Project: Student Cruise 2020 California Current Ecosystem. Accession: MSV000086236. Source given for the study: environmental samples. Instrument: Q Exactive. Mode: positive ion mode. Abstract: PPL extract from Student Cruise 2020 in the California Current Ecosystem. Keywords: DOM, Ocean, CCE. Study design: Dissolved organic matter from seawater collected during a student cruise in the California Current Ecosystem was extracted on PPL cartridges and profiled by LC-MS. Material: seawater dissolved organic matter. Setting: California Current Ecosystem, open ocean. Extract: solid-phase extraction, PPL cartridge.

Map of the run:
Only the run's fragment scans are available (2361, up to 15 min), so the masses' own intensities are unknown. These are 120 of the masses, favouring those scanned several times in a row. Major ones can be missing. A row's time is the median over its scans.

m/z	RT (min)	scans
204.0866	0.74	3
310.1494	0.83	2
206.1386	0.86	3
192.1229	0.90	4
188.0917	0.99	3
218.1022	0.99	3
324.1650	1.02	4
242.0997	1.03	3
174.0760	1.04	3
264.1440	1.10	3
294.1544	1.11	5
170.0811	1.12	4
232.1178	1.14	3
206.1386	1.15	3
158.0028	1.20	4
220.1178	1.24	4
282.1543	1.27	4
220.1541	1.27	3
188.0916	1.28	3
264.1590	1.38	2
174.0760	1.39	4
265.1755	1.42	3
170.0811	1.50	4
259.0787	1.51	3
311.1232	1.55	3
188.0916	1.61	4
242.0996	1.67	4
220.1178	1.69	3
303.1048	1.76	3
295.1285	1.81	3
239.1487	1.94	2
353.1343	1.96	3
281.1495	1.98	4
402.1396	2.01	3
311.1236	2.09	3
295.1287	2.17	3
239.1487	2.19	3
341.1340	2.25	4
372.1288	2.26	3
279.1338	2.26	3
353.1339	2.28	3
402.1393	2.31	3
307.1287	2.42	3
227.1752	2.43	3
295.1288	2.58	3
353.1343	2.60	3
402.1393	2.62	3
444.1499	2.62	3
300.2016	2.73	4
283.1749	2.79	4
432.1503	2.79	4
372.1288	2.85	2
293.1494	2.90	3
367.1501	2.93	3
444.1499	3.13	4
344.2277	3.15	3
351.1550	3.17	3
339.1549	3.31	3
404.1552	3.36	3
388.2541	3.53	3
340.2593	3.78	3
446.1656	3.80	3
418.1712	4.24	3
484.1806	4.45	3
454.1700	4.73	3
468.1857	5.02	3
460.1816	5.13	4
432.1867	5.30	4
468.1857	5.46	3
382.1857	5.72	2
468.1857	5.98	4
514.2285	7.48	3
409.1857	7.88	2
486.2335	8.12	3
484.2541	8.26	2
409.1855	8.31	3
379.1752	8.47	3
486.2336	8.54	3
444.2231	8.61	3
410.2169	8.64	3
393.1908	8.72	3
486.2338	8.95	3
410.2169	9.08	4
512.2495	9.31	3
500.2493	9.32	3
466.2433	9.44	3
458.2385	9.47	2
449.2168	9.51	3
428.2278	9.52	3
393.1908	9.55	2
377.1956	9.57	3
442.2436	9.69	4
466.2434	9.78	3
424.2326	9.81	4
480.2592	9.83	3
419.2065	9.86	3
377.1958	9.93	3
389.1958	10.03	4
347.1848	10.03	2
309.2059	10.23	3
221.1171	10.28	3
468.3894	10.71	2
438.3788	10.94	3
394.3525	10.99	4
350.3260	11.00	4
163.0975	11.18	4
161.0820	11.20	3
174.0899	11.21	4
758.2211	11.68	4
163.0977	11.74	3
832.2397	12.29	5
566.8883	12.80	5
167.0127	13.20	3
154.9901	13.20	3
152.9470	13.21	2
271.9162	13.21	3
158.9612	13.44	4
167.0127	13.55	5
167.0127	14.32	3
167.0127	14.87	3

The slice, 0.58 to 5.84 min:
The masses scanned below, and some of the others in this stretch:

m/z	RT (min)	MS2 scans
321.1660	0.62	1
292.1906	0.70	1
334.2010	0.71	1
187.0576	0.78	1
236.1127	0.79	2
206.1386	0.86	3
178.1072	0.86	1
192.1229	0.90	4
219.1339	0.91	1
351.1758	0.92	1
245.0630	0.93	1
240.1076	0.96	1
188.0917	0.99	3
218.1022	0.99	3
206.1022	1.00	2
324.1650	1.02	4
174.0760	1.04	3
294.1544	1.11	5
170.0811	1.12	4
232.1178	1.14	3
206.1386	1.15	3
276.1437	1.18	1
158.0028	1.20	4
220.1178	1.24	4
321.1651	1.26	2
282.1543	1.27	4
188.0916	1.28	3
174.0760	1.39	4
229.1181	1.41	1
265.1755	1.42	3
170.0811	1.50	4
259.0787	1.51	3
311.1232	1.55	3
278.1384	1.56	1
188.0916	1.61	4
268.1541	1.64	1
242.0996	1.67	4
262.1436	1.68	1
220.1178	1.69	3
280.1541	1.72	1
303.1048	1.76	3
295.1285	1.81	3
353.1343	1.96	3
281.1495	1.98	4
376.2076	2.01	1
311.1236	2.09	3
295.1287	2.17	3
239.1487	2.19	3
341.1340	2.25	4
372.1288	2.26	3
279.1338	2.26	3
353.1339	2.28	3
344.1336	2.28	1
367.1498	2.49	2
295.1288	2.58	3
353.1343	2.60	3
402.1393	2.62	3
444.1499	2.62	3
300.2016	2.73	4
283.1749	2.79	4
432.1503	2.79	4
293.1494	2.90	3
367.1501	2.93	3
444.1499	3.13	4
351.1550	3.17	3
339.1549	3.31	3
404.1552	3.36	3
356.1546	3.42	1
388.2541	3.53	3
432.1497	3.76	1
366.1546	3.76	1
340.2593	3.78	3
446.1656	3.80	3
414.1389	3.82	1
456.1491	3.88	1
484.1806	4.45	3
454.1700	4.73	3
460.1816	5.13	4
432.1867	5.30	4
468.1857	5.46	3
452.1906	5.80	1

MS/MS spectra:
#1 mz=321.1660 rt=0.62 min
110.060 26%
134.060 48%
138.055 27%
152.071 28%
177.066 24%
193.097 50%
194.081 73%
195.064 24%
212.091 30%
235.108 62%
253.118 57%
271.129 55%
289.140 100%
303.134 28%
Ion C13H25N2O7+, likely [M+H]+ of C13H24N2O7; structure open.
Peak formulas, by exact mass: 289.140 C12H21N2O6+ (CH4O lost); 271.129 C12H19N2O5+; 253.118 C12H17N2O4+; 235.108 C12H15N2O3+; 194.081 C10H12NO3+; 193.097 C10H13N2O2+; 152.071 C8H10NO2+; 138.055 C7H8NO2+; 134.060 C8H8NO+; 110.060 C6H8NO+

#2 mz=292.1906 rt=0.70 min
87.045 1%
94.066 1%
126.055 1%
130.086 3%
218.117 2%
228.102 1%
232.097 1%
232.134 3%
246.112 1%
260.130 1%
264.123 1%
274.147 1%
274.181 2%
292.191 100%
Composition C17H26NO3+; not identified further.
Peak formulas, by exact mass: 292.191 C17H26NO3+ precursor; 274.181 C17H24NO2+ (H2O lost); 232.134 C14H18NO2+ (C3H8O lost); 218.117 C13H16NO2+ (C4H10O lost); 130.086 C6H12NO2+ (C11H14O lost); 126.055 C6H8NO2+ (C11H18O lost); 94.066 C6H8N+ (C11H18O3 lost); 87.045 C4H7O2+

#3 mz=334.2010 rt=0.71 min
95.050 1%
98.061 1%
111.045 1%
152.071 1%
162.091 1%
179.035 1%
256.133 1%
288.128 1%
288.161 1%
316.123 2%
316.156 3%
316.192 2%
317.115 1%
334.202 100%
Ion C19H28NO4+, likely [M+H]+ of C19H27NO4; structure open.
Peak formulas, by exact mass: 334.202 C19H28NO4+ precursor; 316.192 C19H26NO3+ (H2O lost); 288.161 C17H22NO3+ (C2H6O lost); 256.133 C16H18NO2+; 179.035 C9H7O4+ (C10H21N lost); 162.091 C10H12NO+ (C9H16O3 lost); 152.071 C8H10NO2+ (C11H18O2 lost); 111.045 C6H7O2+; 98.061 C5H8NO+; 95.050 C6H7O+
Chance of each structure for C19H27NO4 [M+H]+: 8% Drotebanol, COc1ccc2c(c1OC)C13CCN(C)C(C2)C1(O)CCC(O)C3; 6% CCOC(=O)N1CCC2(O)CCCCC2C1c1ccc(OC)cc1; 3% CC12CCC(=O)CC1C(=NO)CC1C3CCC(=O)C3(CO)CCC12; 83% none of these

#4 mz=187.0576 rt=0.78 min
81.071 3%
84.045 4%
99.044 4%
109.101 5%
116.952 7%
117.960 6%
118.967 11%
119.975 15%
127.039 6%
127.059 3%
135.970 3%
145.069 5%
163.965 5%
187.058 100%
Tentative composition C6H12NaO5+.

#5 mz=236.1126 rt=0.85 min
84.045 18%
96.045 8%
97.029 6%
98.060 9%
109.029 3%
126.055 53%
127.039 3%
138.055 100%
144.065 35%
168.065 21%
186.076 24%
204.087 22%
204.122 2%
[M+H]+ of C9H17NO6; probably Methyl 2-acetamido-2-deoxy-glucopyranoside, COC1OC(CO)C(O)C(O)C1NC(C)=O or a near isomer. Likely class: Organooxygen compounds.
Peak formulas, by exact mass: 204.087 C8H14NO5+ (CH4O lost); 186.076 C8H12NO4+; 168.065 C8H10NO3+; 144.065 C6H10NO3+ (C3H8O3 lost); 138.055 C7H8NO2+; 126.055 C6H8NO2+; 98.060 C5H8NO+ (C4H10O5 lost); 97.029 C5H5O2+; 96.045 C5H6NO+; 84.045 C4H6NO+ (C5H12O5 lost)

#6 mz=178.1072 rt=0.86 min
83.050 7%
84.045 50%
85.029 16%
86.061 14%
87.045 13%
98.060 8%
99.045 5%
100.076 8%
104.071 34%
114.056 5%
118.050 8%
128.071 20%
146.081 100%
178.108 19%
Composition C7H16NO4+; not identified further.
Peak formulas, by exact mass: 178.108 C7H16NO4+ precursor; 146.081 C6H12NO3+ (CH4O lost); 128.071 C6H10NO2+; 118.050 C4H8NO3+ (C3H8O lost); 114.056 C5H8NO2+; 104.071 C4H10NO2+ (C3H6O2 lost); 100.076 C5H10NO+ (C2H6O3 lost); 99.045 C5H7O2+; 98.060 C5H8NO+; 87.045 C4H7O2+ (C3H9NO2 lost); 86.061 C4H8NO+ (C3H8O3 lost); 85.029 C4H5O2+; 84.045 C4H6NO+; 83.050 C5H7O+

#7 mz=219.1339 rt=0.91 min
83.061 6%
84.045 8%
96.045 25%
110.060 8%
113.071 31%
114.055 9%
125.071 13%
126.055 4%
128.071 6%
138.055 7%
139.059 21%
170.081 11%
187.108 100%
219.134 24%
Composition C9H19N2O4+; not identified further.
Peak formulas, by exact mass: 219.134 C9H19N2O4+ precursor; 187.108 C8H15N2O3+ (CH4O lost); 170.081 C8H12NO3+; 138.055 C7H8NO2+; 128.071 C6H10NO2+ (C3H9NO2 lost); 126.055 C6H8NO2+; 125.071 C6H9N2O+; 114.055 C5H8NO2+ (C4H11NO2 lost); 113.071 C5H9N2O+ (C4H10O3 lost); 110.060 C6H8NO+; 96.045 C5H6NO+; 84.045 C4H6NO+ (C5H13NO3 lost); 83.061 C4H7N2+ (C5H12O4 lost)

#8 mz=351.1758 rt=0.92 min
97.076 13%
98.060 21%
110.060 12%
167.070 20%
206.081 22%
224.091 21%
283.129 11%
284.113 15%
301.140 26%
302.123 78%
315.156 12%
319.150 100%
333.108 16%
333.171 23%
Ion C14H27N2O8+, likely [M+H]+ of C14H26N2O8; structure open.
Peak formulas, by exact mass: 319.150 C13H23N2O7+ (CH4O lost); 315.156 C14H23N2O6+ (2 H2O lost); 302.123 C13H20NO7+; 301.140 C13H21N2O6+; 283.129 C13H19N2O5+; 206.081 C11H12NO3+; 167.070 C9H11O3+; 110.060 C6H8NO+; 98.060 C5H8NO+; 97.076 C5H9N2+

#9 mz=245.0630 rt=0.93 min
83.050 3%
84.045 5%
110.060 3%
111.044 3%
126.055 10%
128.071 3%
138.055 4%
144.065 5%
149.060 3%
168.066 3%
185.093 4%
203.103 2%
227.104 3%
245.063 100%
Tentative composition C8H14NaO7+. This ion alone may not settle the call.

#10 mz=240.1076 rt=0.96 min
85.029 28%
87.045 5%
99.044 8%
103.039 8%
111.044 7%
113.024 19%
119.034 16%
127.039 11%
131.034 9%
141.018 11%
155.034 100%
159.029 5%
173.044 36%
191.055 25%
Ion C8H18NO7+, likely [M+NH4]+ of C8H14O7; structure open.
Peak formulas, by exact mass: 191.055 C7H11O6+; 173.044 C7H9O5+; 159.029 C6H7O5+; 155.034 C7H7O4+; 141.018 C6H5O4+; 131.034 C5H7O4+; 127.039 C6H7O3+; 119.034 C4H7O4+ (C4H11NO3 lost); 113.024 C5H5O3+; 111.044 C6H7O2+; 103.039 C4H7O3+ (C4H11NO4 lost); 99.044 C5H7O2+; 87.045 C4H7O2+ (C4H11NO5 lost); 85.029 C4H5O2+

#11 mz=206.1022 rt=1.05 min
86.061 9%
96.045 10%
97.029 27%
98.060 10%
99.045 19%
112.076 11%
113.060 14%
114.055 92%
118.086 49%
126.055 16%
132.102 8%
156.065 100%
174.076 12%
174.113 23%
Composition C8H16NO5+; not identified further.
Peak formulas, by exact mass: 174.076 C7H12NO4+ (CH4O lost); 156.065 C7H10NO3+; 132.102 C6H14NO2+ (C2H2O3 lost); 126.055 C6H8NO2+; 118.086 C5H12NO2+ (C3H4O3 lost); 114.055 C5H8NO2+ (C3H8O3 lost); 113.060 C6H9O2+ (C2H7NO3 lost); 112.076 C6H10NO+ (C2H6O4 lost); 99.045 C5H7O2+ (C3H9NO3 lost); 98.060 C5H8NO+ (C3H8O4 lost); 97.029 C5H5O2+; 96.045 C5H6NO+; 86.061 C4H8NO+ (C4H8O4 lost)

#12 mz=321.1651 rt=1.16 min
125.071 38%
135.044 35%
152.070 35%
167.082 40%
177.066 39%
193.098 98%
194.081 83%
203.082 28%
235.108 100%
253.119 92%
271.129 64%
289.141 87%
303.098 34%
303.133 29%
Ion C13H25N2O7+, likely [M+H]+ of C13H24N2O7; structure open.
Peak formulas, by exact mass: 303.133 C13H21NO7+•; 271.129 C12H19N2O5+; 253.119 C12H17N2O4+; 235.108 C12H15N2O3+; 203.082 C11H11N2O2+; 194.081 C10H12NO3+; 193.098 C10H13N2O2+; 167.082 C8H11N2O2+; 152.070 C8H10NO2+; 135.044 C8H7O2+; 125.071 C6H9N2O+ (C7H16O6 lost)

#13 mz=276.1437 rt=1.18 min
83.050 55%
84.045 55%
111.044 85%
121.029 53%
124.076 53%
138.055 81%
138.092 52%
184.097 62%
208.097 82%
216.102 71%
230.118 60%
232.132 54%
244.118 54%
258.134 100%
Tentative composition C12H22NO6+.
Peak formulas, by exact mass: 258.134 C12H20NO5+ (H2O lost); 208.097 C11H14NO3+; 184.097 C9H14NO3+ (C3H8O3 lost); 138.092 C8H12NO+ (C4H10O5 lost); 138.055 C7H8NO2+; 124.076 C7H10NO+ (C5H12O5 lost); 121.029 C7H5O2+; 111.044 C6H7O2+ (C6H15NO4 lost); 84.045 C4H6NO+ (C8H16O5 lost); 83.050 C5H7O+ (C7H15NO5 lost)
Chance of each structure for C12H21NO6 [M+H]+: 8% COC1OC(C)C(OC(C)=O)C(OC)C1NC(C)=O; 4% COC1OC2COC(C)(C)OC2C(O)C1NC(C)=O; 3% CCCOCC12COC(O1)C(NC(C)=O)C(O)C2O; 85% none of these

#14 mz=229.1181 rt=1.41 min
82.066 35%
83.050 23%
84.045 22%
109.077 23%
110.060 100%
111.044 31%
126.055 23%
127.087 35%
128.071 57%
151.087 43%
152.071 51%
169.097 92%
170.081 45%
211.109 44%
Composition C10H17N2O4+; not identified further.
Peak formulas, by exact mass: 211.109 C10H15N2O3+ (H2O lost); 170.081 C8H12NO3+ (C2H5NO lost); 169.097 C8H13N2O2+ (C2H4O2 lost); 152.071 C8H10NO2+ (C2H7NO2 lost); 151.087 C8H11N2O+ (C2H6O3 lost); 128.071 C6H10NO2+ (C4H7NO2 lost); 127.087 C6H11N2O+ (C4H6O3 lost); 126.055 C6H8NO2+ (C4H9NO2 lost); 111.044 C6H7O2+ (C4H10N2O2 lost); 110.060 C6H8NO+ (C4H9NO3 lost); 109.077 C6H9N2+ (C4H8O4 lost); 84.045 C4H6NO+ (C6H11NO3 lost); 83.050 C5H7O+ (C5H10N2O3 lost); 82.066 C5H8N+ (C5H9NO4 lost)
Chance of each structure for C10H18N2O5 [M+H-H2O]+: 5% CC(=O)NC1C(O)OC(C)C(O)C1NC(C)=O; 5% 2,4-diacetamido-2,4,6-trideoxy-altrose, CC(=O)NC1C(C)OC(O)C(NC(C)=O)C1O; 90% none of these

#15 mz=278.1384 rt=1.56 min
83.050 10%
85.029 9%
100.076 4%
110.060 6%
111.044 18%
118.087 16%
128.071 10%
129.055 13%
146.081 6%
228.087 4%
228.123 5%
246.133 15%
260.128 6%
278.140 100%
Composition C15H20NO4+; not identified further.
Peak formulas, by exact mass: 278.140 C15H20NO4+ precursor; 146.081 C6H12NO3+ (C9H8O lost); 129.055 C6H9O3+ (C9H11NO lost); 128.071 C6H10NO2+ (C9H10O2 lost); 118.087 C5H12NO2+ (C10H8O2 lost); 111.044 C6H7O2+ (C9H13NO2 lost); 110.060 C6H8NO+ (C9H12O3 lost); 100.076 C5H10NO+ (C10H10O3 lost); 85.029 C4H5O2+ (C11H15NO2 lost); 83.050 C5H7O+ (C10H13NO3 lost)

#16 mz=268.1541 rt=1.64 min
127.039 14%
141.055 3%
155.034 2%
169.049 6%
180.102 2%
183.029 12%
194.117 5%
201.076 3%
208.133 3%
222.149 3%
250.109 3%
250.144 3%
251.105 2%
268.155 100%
Composition C14H22NO4+; not identified further.
Peak formulas, by exact mass: 268.155 C14H22NO4+ precursor; 250.144 C14H20NO3+ (H2O lost); 222.149 C13H20NO2+ (CH2O2 lost); 208.133 C12H18NO2+ (C2H4O2 lost); 180.102 C10H14NO2+ (C4H8O2 lost); 169.049 C8H9O4+ (C6H13N lost); 155.034 C7H7O4+ (C7H15N lost); 141.055 C7H9O3+ (C7H13NO lost); 127.039 C6H7O3+ (C8H15NO lost)

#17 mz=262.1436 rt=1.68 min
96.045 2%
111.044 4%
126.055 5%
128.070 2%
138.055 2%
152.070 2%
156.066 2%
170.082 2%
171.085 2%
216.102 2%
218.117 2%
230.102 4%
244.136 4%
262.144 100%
Composition C15H20NO3+; not identified further.
Peak formulas, by exact mass: 262.144 C15H20NO3+ precursor; 216.102 C13H14NO2+ (C2H6O lost); 170.082 C8H12NO3+ (C7H8 lost); 156.066 C7H10NO3+ (C8H10 lost); 152.070 C8H10NO2+ (C7H10O lost); 138.055 C7H8NO2+ (C8H12O lost); 128.070 C6H10NO2+ (C9H10O lost); 126.055 C6H8NO2+ (C9H12O lost); 111.044 C6H7O2+ (C9H13NO lost); 96.045 C5H6NO+ (C10H14O2 lost)

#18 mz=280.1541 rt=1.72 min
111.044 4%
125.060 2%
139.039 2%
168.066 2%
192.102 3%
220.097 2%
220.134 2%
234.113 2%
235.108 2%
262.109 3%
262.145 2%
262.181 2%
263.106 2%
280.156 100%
Composition C15H22NO4+; not identified further.
Peak formulas, by exact mass: 280.156 C15H22NO4+ precursor; 262.145 C15H20NO3+ (H2O lost); 234.113 C13H16NO3+ (C2H6O lost); 220.134 C13H18NO2+ (C2H4O2 lost); 220.097 C12H14NO3+ (C3H8O lost); 192.102 C11H14NO2+ (C4H8O2 lost); 168.066 C8H10NO3+ (C7H12O lost); 139.039 C7H7O3+ (C8H15NO lost); 125.060 C7H9O2+ (C8H13NO2 lost); 111.044 C6H7O2+ (C9H15NO2 lost)

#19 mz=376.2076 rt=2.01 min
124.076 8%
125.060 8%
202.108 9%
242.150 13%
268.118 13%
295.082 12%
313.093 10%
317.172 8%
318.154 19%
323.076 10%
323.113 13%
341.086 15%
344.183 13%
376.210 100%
Neutral losses: CH4O to 344.183. Fragments with one fitting formula: 125.060 C7H9O2+, 124.076 C7H10NO+. Formula: undetermined. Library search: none.

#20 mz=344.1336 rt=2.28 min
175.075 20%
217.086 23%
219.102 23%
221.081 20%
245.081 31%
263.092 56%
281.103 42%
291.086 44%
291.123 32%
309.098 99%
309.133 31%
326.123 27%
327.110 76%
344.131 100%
Neutral losses: H2O + NH3 to 309.098. Formula: undetermined. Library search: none.

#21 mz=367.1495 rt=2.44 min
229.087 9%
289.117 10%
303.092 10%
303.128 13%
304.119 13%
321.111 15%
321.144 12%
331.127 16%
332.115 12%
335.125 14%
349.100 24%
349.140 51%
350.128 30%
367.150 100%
Neutral losses: H2O to 349.140, CH4O to 335.125, CH2O2 to 321.144. Formula: undetermined. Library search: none.

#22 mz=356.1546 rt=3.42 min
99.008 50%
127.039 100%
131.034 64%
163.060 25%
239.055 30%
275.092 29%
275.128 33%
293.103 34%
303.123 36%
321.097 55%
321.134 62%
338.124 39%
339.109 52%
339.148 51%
Fragments with one fitting formula: 127.039 C6H7O3+, 99.008 C4H3O3+. Formula: undetermined. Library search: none.

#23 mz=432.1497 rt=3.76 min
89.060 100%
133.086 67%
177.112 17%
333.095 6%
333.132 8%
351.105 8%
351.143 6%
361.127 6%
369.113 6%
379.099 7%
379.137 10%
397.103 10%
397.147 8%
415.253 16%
Tentative composition C18H26NO11+.
Peak formulas, by exact mass: 177.112 C8H17O4+; 133.086 C6H13O3+; 89.060 C4H9O2+

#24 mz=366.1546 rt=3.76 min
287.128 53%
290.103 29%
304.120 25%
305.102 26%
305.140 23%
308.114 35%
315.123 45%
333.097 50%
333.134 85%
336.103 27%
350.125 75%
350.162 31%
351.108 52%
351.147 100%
Tentative composition C18H24NO7+.
Peak formulas, by exact mass: 350.125 C17H20NO7+ (CH4 lost); 308.114 C15H18NO6+ (C3H6O lost); 305.140 C17H21O5+ (CH3NO2 lost); 305.102 C16H17O6+ (C2H7NO lost); 290.103 C15H16NO5+ (C3H8O2 lost); 287.128 C17H19O4+ (CH5NO3 lost)

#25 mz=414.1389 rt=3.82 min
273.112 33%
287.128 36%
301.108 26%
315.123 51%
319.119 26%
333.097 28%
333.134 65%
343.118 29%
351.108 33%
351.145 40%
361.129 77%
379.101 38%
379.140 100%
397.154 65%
Ion C18H24NO10+, likely [M+NH4]+ of C18H20O10; structure open.

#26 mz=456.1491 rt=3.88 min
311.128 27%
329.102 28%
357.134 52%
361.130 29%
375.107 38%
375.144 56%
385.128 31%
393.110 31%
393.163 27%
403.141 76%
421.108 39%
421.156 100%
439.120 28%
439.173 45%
Tentative composition C20H26NO11+.

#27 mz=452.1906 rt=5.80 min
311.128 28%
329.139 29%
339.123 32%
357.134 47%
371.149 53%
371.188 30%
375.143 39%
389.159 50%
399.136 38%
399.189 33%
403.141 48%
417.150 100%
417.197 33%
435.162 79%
Composition C22H30NO9+; not identified further.

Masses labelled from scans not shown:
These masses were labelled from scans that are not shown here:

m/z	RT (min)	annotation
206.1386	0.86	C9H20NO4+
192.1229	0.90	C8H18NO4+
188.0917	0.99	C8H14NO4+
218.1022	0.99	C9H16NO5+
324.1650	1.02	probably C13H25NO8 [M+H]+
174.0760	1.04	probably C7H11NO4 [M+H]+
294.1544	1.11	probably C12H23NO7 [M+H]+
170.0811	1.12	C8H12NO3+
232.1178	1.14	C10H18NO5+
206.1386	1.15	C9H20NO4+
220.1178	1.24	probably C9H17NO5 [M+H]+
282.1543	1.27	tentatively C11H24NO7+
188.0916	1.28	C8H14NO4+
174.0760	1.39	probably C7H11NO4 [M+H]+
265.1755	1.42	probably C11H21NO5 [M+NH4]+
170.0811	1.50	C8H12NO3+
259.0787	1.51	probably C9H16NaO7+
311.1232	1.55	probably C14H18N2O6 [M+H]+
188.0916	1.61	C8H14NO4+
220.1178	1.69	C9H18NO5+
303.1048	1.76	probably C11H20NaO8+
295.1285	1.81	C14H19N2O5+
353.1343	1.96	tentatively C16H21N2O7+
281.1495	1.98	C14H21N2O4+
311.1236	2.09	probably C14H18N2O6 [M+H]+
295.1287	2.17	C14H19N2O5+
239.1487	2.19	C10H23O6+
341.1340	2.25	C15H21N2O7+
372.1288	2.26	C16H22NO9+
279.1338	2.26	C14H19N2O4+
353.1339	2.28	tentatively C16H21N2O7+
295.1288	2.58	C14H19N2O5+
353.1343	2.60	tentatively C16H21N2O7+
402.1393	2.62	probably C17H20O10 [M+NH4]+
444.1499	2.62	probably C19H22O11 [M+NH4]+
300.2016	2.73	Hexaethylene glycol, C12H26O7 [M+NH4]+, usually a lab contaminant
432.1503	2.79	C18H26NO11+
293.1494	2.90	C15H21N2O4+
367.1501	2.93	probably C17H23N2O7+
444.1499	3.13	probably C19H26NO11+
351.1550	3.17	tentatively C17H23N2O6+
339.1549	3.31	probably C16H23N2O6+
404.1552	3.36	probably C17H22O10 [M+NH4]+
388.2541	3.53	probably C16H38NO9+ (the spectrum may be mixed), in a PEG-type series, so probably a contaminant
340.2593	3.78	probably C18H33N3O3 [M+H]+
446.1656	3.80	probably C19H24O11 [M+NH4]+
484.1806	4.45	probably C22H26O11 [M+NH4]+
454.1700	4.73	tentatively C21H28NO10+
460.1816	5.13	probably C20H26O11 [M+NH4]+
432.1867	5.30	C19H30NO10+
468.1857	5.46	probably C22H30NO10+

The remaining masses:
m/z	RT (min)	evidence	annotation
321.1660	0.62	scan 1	probably C13H24N2O7 [M+H]+
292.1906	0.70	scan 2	C17H26NO3+
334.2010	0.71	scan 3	probably C19H27NO4 [M+H]+
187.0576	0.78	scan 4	tentatively C6H12NaO5+
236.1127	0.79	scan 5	likely Methyl 2-acetamido-2-deoxy-glucopyranoside or an isomer, C9H17NO6 [M+H]+
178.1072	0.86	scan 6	C7H16NO4+
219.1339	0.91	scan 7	C9H19N2O4+
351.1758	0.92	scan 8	probably C14H26N2O8 [M+H]+
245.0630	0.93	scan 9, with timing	probably [M+Na]+ of the molecule that gives 240.1076 (C8H14O7)
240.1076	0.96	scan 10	probably C8H14O7 [M+NH4]+
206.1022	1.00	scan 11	C8H16NO5+
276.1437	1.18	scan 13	tentatively C12H22NO6+
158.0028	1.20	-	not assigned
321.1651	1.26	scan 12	probably C13H24N2O7 [M+H]+
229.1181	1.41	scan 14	C10H17N2O4+
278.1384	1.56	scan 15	C15H20NO4+
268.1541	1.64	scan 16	C14H22NO4+
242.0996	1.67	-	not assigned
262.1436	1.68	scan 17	C15H20NO3+
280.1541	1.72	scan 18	C15H22NO4+
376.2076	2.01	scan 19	not assigned
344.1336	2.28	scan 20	not assigned
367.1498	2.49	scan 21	not assigned
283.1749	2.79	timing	probably [M+H]+ of the molecule that gives 300.2016 (Hexaethylene glycol), usually a lab contaminant
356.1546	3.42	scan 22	not assigned
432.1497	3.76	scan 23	tentatively C18H26NO11+
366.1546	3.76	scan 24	tentatively C18H24NO7+
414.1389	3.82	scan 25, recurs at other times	probably C18H20O10 [M+NH4]+ (perhaps background, or a peak's tail)
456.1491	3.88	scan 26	tentatively C20H26NO11+
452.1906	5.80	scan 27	probably C22H30NO9+

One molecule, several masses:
- At 0.96 min, 2 masses probably come from one molecule, C8H14O7: 240.1076 [M+NH4]+ and 245.0630 [M+Na]+.
- At 2.73 min, 2 masses probably come from one molecule, Hexaethylene glycol (C12H26O7), usually a lab contaminant: 300.2016 [M+NH4]+ and 283.1749 [M+H]+.